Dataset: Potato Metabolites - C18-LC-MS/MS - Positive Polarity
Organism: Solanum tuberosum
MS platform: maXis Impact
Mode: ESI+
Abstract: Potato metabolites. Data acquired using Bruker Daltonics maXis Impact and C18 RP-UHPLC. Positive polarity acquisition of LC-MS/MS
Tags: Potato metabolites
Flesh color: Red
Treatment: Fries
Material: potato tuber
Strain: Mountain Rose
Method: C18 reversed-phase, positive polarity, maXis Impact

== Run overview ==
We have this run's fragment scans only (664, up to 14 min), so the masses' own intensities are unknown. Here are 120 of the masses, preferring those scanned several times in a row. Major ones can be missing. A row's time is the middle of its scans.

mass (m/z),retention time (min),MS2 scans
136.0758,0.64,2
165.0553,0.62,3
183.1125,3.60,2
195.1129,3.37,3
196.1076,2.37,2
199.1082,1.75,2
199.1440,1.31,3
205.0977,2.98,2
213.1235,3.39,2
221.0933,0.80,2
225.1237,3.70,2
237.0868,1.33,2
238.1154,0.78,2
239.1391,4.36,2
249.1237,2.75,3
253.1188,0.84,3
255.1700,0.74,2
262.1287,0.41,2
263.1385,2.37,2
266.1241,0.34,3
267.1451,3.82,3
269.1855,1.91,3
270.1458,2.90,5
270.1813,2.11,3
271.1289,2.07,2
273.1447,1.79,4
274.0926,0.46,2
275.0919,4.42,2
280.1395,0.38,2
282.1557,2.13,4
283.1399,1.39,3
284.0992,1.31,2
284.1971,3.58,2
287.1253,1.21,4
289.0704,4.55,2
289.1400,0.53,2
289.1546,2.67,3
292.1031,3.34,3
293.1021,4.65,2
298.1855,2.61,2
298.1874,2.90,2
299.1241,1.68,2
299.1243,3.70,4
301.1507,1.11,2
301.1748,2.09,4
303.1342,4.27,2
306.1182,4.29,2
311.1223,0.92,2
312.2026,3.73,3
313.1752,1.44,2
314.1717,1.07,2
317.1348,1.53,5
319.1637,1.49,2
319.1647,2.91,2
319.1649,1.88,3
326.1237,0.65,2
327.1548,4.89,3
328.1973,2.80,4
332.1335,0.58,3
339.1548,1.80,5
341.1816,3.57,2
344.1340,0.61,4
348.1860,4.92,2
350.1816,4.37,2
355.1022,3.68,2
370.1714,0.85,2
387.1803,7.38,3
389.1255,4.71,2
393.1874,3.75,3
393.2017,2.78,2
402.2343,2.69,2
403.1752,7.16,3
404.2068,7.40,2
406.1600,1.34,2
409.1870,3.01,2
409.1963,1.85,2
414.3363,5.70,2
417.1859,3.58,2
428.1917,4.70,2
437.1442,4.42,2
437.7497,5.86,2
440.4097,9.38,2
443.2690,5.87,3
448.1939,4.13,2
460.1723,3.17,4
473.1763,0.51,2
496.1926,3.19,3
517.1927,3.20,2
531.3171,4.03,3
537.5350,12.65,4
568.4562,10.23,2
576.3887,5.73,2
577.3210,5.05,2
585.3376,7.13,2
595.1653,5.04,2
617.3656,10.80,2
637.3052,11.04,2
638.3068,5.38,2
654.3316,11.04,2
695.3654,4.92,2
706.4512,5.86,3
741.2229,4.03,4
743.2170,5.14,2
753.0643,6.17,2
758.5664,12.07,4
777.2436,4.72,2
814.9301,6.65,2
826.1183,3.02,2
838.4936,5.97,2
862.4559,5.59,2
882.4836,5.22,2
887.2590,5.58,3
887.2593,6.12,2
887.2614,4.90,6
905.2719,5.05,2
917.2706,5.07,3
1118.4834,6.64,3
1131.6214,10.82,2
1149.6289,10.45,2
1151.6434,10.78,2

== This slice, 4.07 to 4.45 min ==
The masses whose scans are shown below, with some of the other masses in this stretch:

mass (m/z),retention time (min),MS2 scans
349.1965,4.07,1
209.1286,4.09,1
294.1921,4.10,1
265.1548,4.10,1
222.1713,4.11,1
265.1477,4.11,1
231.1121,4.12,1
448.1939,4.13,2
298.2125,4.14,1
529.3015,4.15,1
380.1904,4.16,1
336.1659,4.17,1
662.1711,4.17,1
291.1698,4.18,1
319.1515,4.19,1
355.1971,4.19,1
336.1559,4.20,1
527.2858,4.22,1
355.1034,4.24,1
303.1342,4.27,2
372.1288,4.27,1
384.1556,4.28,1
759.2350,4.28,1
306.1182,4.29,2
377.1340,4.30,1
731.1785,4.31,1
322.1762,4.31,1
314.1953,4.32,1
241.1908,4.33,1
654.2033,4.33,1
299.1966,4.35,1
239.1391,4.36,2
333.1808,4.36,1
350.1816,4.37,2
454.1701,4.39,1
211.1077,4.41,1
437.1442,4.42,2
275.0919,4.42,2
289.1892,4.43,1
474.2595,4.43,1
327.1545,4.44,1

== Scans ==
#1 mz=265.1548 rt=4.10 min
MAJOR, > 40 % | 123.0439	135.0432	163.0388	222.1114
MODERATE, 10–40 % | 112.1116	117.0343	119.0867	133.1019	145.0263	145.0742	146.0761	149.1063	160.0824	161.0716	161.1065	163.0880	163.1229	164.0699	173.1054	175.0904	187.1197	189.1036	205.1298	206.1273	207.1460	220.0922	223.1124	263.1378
Best ion formula, uncertain: C14H21N2O3+.
Peak formulas, by exact mass: 222.1114 = C12H16NO3+ loss of C2H5N | 164.0699 = C9H10NO2+ | 163.1229 = C10H15N2+ | 163.0388 = C9H7O3+ | 161.1065 = C10H13N2+ | 161.0716 = C9H9N2O+ | 149.1063 = C9H13N2+ | 135.0432 = C8H7O2+ | 133.1019 = C10H13+ | 123.0439 = C7H7O2+ | 117.0343 = C8H5O+ | 112.1116 = C7H14N+

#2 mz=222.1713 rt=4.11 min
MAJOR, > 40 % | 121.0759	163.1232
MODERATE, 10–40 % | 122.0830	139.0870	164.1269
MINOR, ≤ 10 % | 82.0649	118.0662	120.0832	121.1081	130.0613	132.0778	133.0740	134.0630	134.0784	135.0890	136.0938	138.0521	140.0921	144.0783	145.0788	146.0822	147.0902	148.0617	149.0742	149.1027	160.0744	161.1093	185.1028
Ion C11H20N5+, likely [M+H]+ of C11H19N5; structure open. This scan alone may not settle the call.
Peak formulas, by exact mass: 163.1232 = C10H15N2+ loss of CH5N3 | 147.0902 = C9H11N2+ loss of C2H9N3 | 122.0830 = C7H10N2+• | 121.0759 = C7H9N2+

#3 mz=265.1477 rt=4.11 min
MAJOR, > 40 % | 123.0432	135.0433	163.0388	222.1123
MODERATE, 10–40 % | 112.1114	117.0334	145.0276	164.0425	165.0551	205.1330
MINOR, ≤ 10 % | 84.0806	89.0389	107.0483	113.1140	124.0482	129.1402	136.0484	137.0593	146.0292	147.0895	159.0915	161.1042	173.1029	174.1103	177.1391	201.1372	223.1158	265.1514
Small ions: 112.1114 C7H14N+, 89.0389 C7H5+, 84.0806 C5H10N+. No confident formula. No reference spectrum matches.

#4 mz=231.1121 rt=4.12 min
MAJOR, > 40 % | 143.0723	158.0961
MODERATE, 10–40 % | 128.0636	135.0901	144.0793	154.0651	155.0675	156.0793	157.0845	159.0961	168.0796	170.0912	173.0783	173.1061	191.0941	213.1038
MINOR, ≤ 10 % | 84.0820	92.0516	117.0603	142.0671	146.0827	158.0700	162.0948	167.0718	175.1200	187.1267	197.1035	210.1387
Tentatively Tetrahydroharman-3-carboxylic acid, CC1NC(C(=O)O)Cc2c1[nH]c1ccccc21 (C13H14N2O2, [M+H]+). Likely class: Harmala alkaloids.
Structure candidates for C13H14N2O2 [M+H]+, most likely first: Tetrahydroharman-3-carboxylic acid, CC1NC(C(=O)O)Cc2c1[nH]c1ccccc21 (69%) | CC1c2c([nH]c3ccccc23)CNC1C(=O)O (4%) | not listed (27%)
Peak formulas, by exact mass: 191.0941 = C11H13NO2+• | 173.1061 = C11H13N2+ loss of C2H2O2 | 168.0796 = C12H10N+ loss of CH5NO2 | 158.0961 = C11H12N+ loss of C2H3NO2 | 156.0793 = C11H10N+ loss of C2H5NO2 | 154.0651 = C11H8N+ loss of C2H7NO2 | 144.0793 = C10H10N+ loss of C3H5NO2 | 143.0723 = C10H9N+•

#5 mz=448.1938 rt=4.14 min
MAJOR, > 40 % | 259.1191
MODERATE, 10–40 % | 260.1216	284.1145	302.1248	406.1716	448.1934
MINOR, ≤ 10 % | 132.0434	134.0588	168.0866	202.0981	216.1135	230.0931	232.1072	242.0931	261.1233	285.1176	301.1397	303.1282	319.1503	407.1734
Tentatively NC1=NC2NCC(CNc3ccc(C(=O)NC(CCC(=O)O)C(=O)O)cc3)NC2C(=O)N1 (C19H25N7O6, [M+H]+). Likely class: Carboxylic acids and derivatives.
Structure candidates for C19H25N7O6 [M+H]+, most likely first: NC1=NC2NCC(CNc3ccc(C(=O)NC(CCC(=O)O)C(=O)O)cc3)NC2C(=O)N1 (58%) | not listed (42%)
Peak formulas, by exact mass: 448.1934 = precursor | 406.1716 = C18H24N5O6+ loss of CH2N2 | 302.1248 = C14H16N5O3+ | 284.1145 = C14H14N5O2+ | 259.1191 = C13H15N4O2+ | 202.0981 = C11H12N3O+ | 132.0434 = C8H6NO+

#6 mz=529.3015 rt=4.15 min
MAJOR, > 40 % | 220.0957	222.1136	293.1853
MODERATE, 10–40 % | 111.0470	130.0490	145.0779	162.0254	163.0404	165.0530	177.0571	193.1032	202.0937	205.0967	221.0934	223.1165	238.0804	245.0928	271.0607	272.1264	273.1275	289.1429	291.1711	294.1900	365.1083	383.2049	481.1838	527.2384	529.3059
Ion C28H41N4O6+, likely [M+H]+ of C28H40N4O6; structure open. This scan alone may not settle the call.
Structure candidates for C28H40N4O6 [M+H]+, most likely first: O=C(C=Cc1ccc(O)c(O)c1)NCCCNCCCCNCCCNC(=O)CCc1ccc(O)c(O)c1 (in silico) (16%) | not listed (84%)
Peak formulas, by exact mass: 529.3059 = precursor | 383.2049 = C21H27N4O3+ | 293.1853 = C16H25N2O3+ | 291.1711 = C16H23N2O3+ | 273.1275 = C20H17O+ | 272.1264 = C16H18NO3+ | 245.0928 = C13H13N2O3+ | 238.0804 = C10H12N3O4+ | 222.1136 = C12H16NO3+ | 221.0934 = C14H11N3+• | 220.0957 = C12H14NO3+ | 205.0967 = C11H13N2O2+ | 177.0571 = C13H7N+• | 130.0490 = C5H8NO3+

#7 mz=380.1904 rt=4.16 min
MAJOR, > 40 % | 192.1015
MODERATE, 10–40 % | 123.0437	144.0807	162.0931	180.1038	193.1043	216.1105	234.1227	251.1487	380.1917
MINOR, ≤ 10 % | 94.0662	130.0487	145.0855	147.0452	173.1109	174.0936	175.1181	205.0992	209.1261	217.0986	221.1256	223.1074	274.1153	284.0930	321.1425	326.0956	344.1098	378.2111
Neutral losses: C5H7NO3 to 251.1487. Small ions: 144.0807 C10H10N+, 94.0662 C6H8N+. No confident formula. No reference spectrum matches.

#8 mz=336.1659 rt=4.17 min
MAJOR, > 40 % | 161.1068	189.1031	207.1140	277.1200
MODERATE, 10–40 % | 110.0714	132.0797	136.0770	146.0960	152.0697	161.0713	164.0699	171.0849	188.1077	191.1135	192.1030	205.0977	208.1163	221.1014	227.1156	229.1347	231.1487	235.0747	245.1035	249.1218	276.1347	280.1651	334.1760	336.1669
Neutral losses: C3H9NO2 to 245.1035. Small ions: 161.1068 C10H13N2+, 146.0960 C10H12N+. No confident formula. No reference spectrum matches.

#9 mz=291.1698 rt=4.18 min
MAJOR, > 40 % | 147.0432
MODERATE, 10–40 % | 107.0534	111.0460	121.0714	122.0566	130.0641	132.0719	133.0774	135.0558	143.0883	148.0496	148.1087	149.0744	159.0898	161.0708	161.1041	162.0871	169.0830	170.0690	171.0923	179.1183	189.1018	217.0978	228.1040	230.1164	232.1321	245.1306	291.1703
Tentative formulas, best first: C16H23N2O3+ 0.51. If right, neutral C16H22N2O3, [M+H]+. Assuming C16H23N2O3+: fragments: 232.1321 C14H18NO2+, 230.1164 C14H16NO2+, 217.0978 C12H13N2O2+, 189.1018 C11H13N2O+, 179.1183 C10H15N2O+, 171.0923 C11H11N2+, 161.0708 C9H9N2O+, 147.0432 C9H7O2+, 135.0558 C7H7N2O+, 130.0641 C9H8N+. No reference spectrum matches.

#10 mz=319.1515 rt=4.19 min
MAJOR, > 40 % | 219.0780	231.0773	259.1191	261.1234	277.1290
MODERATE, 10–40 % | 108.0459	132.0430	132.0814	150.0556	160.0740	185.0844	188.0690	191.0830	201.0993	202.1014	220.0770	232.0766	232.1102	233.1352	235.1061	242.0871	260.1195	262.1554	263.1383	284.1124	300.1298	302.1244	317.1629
Ion C14H19N6O3+, likely [M+H]+ of C14H18N6O3; structure open. This scan alone may not settle the call.
Peak formulas, by exact mass: 302.1244 = C14H16N5O3+ loss of NH3 | 284.1124 = C14H14N5O2+ loss of H2O + NH3 | 277.1290 = C13H17N4O3+ loss of CH2N2 | 259.1191 = C13H15N4O2+ loss of CH4N2O | 231.0773 = C12H11N2O3+ loss of C2H8N4 | 201.0993 = C7H13N4O3+ | 160.0740 = C8H8N4+• | 150.0556 = C8H8NO2+ | 132.0814 = C9H10N+

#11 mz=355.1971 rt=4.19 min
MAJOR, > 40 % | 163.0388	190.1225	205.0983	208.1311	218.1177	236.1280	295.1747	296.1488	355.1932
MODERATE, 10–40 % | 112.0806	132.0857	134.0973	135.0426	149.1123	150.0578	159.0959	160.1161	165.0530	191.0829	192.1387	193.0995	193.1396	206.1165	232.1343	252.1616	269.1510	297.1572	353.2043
Neutral losses: C2H4O2 to 295.1747. Small ions: 134.0973 C9H12N+. No confident formula. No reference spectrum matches.

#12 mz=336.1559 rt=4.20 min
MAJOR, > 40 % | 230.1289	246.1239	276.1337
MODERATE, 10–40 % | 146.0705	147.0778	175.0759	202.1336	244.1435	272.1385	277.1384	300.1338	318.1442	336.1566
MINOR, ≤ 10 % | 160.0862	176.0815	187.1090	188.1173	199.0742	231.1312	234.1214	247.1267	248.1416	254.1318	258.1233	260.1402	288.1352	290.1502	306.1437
Best ion formula, uncertain: C16H22N3O5+. This scan alone may not settle the call.
Structure candidates for C16H21N3O5 [M+H]+, most likely first: Gly-Tyr-Pro, NCC(=O)NC(Cc1ccc(O)cc1)C(=O)N1CCCC1C(=O)O (27%) | Tyr-Gly-Pro, NC(Cc1ccc(O)cc1)C(=O)NCC(=O)N1CCCC1C(=O)O (3%) | not listed (70%)
Peak formulas, by exact mass: 336.1566 = precursor | 318.1442 = C16H20N3O4+ loss of H2O | 306.1437 = C15H20N3O4+ loss of CH2O | 300.1338 = C16H18N3O3+ loss of 2 H2O | 290.1502 = C15H20N3O3+ loss of CH2O2 | 288.1352 = C15H18N3O3+ loss of CH4O2 | 276.1337 = C14H18N3O3+ loss of C2H4O2 | 272.1385 = C15H18N3O2+ loss of CH2O2 + H2O | 258.1233 = C14H16N3O2+ loss of C2H6O3 | 246.1239 = C13H16N3O2+ loss of C3H6O3 | 244.1435 = C14H18N3O+ loss of C2H4O4 | 230.1289 = C13H16N3O+ | 202.1336 = C12H16N3+ | 199.0742 = C13H11O2+ | 188.1173 = C11H14N3+ | 176.0815 = C9H10N3O+ | 175.0759 = C11H11O2+ | 160.0862 = C9H10N3+ | 147.0778 = C8H9N3+• | 146.0705 = C8H8N3+

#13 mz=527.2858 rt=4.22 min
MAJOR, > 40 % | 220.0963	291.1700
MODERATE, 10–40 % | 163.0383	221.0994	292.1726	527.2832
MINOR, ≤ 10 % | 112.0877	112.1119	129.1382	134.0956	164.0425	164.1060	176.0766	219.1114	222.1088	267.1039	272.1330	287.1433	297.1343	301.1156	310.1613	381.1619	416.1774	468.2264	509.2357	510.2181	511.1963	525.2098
Tentatively O=C(C=Cc1ccc(O)c(O)c1)NCCCNCCCCNCCCNC(=O)C=Cc1ccc(O)c(O)c1 (C28H38N4O6, [M+H]+). Likely class: Cinnamic acids and derivatives.
Structure candidates for C28H38N4O6 [M+H]+, most likely first: O=C(C=Cc1ccc(O)c(O)c1)NCCCNCCCCNCCCNC(=O)C=Cc1ccc(O)c(O)c1 (61%) | NCCCNCCCCN(CCCNC(=O)C=Cc1ccc(O)c(O)c1)C(=O)C=Cc1ccc(O)c(O)c1 (4%) | NCCCN(CCCCN(CCCN)C(=O)C=Cc1ccc(O)c(O)c1)C(=O)C=Cc1ccc(O)c(O)c1 (4%) | not listed (31%)
Peak formulas, by exact mass: 527.2832 = precursor | 291.1700 = C16H23N2O3+ | 220.0963 = C12H14NO3+ | 163.0383 = C9H7O3+ | 129.1382 = C7H17N2+

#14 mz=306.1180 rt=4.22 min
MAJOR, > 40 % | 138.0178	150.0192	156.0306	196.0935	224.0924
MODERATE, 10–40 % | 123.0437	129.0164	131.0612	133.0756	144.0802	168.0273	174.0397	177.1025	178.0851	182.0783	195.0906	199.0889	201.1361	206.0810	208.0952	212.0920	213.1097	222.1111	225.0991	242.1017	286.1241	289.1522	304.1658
Ion C12H20NO8+, likely [M+H]+ of C12H19NO8; structure open. Likely class: Carboxylic acids and derivatives. This scan alone may not settle the call.
Peak formulas, by exact mass: 242.1017 = C11H16NO5+ loss of CH2O2 + H2O | 225.0991 = C11H15NO4+• | 224.0924 = C11H14NO4+ | 212.0920 = C10H14NO4+ loss of C2H6O4 | 208.0952 = C11H14NO3+ | 206.0810 = C11H12NO3+ | 178.0851 = C10H12NO2+ | 174.0397 = C6H8NO5+ | 150.0192 = C7H4NO3+ | 144.0802 = C10H10N+ | 138.0178 = C6H4NO3+ | 123.0437 = C7H7O2+

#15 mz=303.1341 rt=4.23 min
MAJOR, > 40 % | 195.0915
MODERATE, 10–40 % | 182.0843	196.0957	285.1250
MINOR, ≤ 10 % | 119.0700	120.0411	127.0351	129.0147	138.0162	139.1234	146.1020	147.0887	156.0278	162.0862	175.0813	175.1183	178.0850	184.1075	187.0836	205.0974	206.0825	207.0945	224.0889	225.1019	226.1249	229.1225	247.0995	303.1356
Best ion formula, uncertain: C16H19N2O4+.
Peak formulas, by exact mass: 303.1356 = precursor | 285.1250 = C16H17N2O3+ loss of H2O | 229.1225 = C15H17O2+ loss of CH2N2O2 | 225.1019 = C14H13N2O+ loss of C2H6O3 | 205.0974 = C11H13N2O2+ loss of C5H6O2 | 195.0915 = C13H11N2+ | 182.0843 = C12H10N2+• | 178.0850 = C10H12NO2+ | 156.0278 = C6H6NO4+ | 139.1234 = C8H15N2+ | 119.0700 = C5H11O3+

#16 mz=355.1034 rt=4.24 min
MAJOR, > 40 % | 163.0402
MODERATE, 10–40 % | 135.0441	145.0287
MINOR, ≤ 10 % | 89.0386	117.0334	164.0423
Ion formula C16H19O9+; adduct and structure open. This scan alone may not settle the call.

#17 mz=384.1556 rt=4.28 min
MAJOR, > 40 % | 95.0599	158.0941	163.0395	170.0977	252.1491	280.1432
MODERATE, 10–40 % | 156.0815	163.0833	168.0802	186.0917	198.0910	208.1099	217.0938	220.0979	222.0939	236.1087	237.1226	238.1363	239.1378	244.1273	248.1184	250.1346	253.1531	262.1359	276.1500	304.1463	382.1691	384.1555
Reads as calcium adduct ion (CaC16H28N2O6+).

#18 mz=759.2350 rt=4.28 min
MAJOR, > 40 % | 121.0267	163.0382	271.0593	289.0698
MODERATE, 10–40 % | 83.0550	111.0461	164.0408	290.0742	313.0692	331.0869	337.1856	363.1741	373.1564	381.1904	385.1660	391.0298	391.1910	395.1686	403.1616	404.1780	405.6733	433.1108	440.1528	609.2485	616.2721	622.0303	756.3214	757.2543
Best ion formula, uncertain: C33H43O20+.
Peak formulas, by exact mass: 609.2485 = C30H41O13+ | 440.1528 = C17H28O13+• | 433.1108 = C21H21O10+ | 404.1780 = C29H24O2+• | 403.1616 = C18H27O10+ | 395.1686 = C20H27O8+ | 391.1910 = C25H27O4+ | 391.0298 = C17H11O11+ | 385.1660 = C22H25O6+ | 381.1904 = C20H29O7+ | 373.1564 = C28H21O+ | 363.1741 = C27H23O+ | 337.1856 = C15H29O8+ | 331.0869 = C10H19O12+ | 313.0692 = C17H13O6+ | 289.0698 = C15H13O6+ | 271.0593 = C15H11O5+ | 163.0382 = C9H7O3+

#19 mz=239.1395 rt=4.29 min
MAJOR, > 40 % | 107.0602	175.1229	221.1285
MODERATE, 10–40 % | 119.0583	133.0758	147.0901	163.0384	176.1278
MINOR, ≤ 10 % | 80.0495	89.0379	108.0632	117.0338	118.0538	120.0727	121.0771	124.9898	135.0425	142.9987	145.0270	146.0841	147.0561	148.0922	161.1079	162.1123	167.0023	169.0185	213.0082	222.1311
Ion C12H19N2O3+, likely [M+H]+ of C12H18N2O3; structure open.
Peak formulas, by exact mass: 221.1285 = C12H17N2O2+ loss of H2O | 175.1229 = C11H15N2+ loss of CH2O2 + H2O | 135.0425 = C8H7O2+ | 133.0758 = C8H9N2+ | 117.0338 = C8H5O+ | 107.0602 = C6H7N2+

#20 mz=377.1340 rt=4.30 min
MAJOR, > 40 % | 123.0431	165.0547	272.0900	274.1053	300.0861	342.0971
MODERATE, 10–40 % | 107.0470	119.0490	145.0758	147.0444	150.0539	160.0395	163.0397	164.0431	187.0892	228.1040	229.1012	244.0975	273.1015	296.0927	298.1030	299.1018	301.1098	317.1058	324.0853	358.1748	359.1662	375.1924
Best ion formula, uncertain: C18H21N2O7+.
Peak formulas, by exact mass: 342.0971 = C18H16NO6+ loss of H2O + NH3 | 324.0853 = C18H14NO5+ loss of 2 H2O + NH3 | 300.0861 = C16H14NO5+ loss of C2H7NO2 | 299.1018 = C16H15N2O4+ loss of C2H6O3 | 298.1030 = C14H18O7+• | 296.0927 = C17H14NO4+ | 274.1053 = C15H16NO4+ | 272.0900 = C15H14NO4+ | 244.0975 = C14H14NO3+ | 165.0547 = C9H9O3+ | 163.0397 = C9H7O3+ | 160.0395 = C9H6NO2+ | 150.0539 = C8H8NO2+ | 147.0444 = C9H7O2+ | 145.0758 = C9H9N2+ | 123.0431 = C7H7O2+ | 119.0490 = C8H7O+

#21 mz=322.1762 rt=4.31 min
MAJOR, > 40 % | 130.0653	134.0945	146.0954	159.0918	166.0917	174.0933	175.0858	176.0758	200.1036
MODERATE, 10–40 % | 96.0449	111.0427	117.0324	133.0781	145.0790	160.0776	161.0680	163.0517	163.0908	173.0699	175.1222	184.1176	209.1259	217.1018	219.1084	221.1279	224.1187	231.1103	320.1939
Best ion formula, uncertain: C16H24N3O4+.

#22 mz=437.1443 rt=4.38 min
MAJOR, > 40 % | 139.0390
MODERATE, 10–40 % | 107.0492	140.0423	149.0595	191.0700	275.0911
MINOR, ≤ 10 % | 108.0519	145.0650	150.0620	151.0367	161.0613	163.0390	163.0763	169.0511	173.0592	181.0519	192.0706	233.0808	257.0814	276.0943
C21H24O10, [M+H]+, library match (level 2). SMILES C1(O)Cc2c(O)cc(OC3OC(CO)C(O)C(O)C3O)cc2OC1c1ccc(O)cc1 A positional isomer or stereoisomer could give the same spectrum. Class: Phenylpropanoids and polyketides > Flavonoids.
Peak formulas, by exact mass: 275.0911 = C15H15O5+ | 257.0814 = C15H13O4+ | 233.0808 = C13H13O4+ | 191.0700 = C11H11O3+ | 173.0592 = C11H9O2+ | 163.0390 = C9H7O3+ | 149.0595 = C9H9O2+ | 145.0650 = C10H9O+ | 139.0390 = C7H7O3+ | 107.0492 = C7H7O+

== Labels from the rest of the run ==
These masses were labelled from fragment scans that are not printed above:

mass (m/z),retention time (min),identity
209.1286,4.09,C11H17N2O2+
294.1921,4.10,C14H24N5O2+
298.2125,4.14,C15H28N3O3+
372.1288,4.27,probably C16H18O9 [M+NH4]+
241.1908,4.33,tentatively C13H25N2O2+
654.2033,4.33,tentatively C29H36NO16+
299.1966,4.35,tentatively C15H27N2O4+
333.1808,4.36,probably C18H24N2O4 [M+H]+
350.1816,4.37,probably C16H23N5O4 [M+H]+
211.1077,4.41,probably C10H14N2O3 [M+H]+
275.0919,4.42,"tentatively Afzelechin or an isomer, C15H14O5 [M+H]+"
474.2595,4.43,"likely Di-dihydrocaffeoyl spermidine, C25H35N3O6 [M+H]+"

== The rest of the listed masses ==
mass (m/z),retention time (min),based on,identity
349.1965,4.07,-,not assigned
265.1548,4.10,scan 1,tentatively C14H21N2O3+
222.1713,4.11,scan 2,probably C11H19N5 [M+H]+
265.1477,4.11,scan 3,not assigned
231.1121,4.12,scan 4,"tentatively Tetrahydroharman-3-carboxylic acid, C13H14N2O2 [M+H]+"
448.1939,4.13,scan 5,"tentatively NC1=NC2NCC(CNc3ccc(C(=O)NC(CCC(=O)O)C(=O)O)cc3)NC2C(=O)N1, C19H25N7O6 [M+H]+"
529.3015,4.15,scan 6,probably C28H40N4O6 [M+H]+
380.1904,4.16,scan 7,not assigned
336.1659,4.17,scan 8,not assigned
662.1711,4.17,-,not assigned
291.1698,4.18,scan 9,not assigned
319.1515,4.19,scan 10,probably C14H18N6O3 [M+H]+
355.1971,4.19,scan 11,not assigned
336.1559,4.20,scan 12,tentatively C16H22N3O5+
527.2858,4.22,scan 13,"tentatively O=C(C=Cc1ccc(O)c(O)c1)NCCCNCCCCNCCCNC(=O)C=Cc1ccc(O)c(O)c1, C28H38N4O6 [M+H]+"
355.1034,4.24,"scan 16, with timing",probably [M+H]+ of the molecule that gives 372.1288 (C16H18O9)
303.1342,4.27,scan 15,tentatively C16H19N2O4+
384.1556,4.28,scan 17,probably a calcium adduct ion
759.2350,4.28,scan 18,tentatively C33H43O20+
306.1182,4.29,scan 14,probably C12H19NO8 [M+H]+
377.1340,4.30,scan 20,tentatively C18H21N2O7+
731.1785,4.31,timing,probably [2M+Na]+ of the molecule that gives 372.1288 (C16H18O9)
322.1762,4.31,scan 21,tentatively C16H24N3O4+
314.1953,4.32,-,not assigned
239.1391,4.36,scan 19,probably C12H18N2O3 [M+H]+
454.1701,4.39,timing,probably [M+NH4]+ of the molecule that gives 437.1442 (C21H24O10)
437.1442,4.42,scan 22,"putatively OCC1OC(Oc2cc(O)c3c(c2)OC(c2ccc(O)cc2)C(O)C3)C(O)C(O)C1O or an isomer, C21H24O10 [M+H]+"
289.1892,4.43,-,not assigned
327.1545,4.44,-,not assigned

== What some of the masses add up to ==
- At 4.27 min, 3 masses probably come from one molecule, C16H18O9: 372.1288 [M+NH4]+, 355.1034 [M+H]+ and 731.1785 [2M+Na]+.
- At 4.42 min, 2 masses probably come from one molecule, putatively OCC1OC(Oc2cc(O)c3c(c2)OC(c2ccc(O)cc2)C(O)C3)C(O)C(O)C1O or an isomer (C21H24O10): 437.1442 [M+H]+ and 454.1701 [M+NH4]+.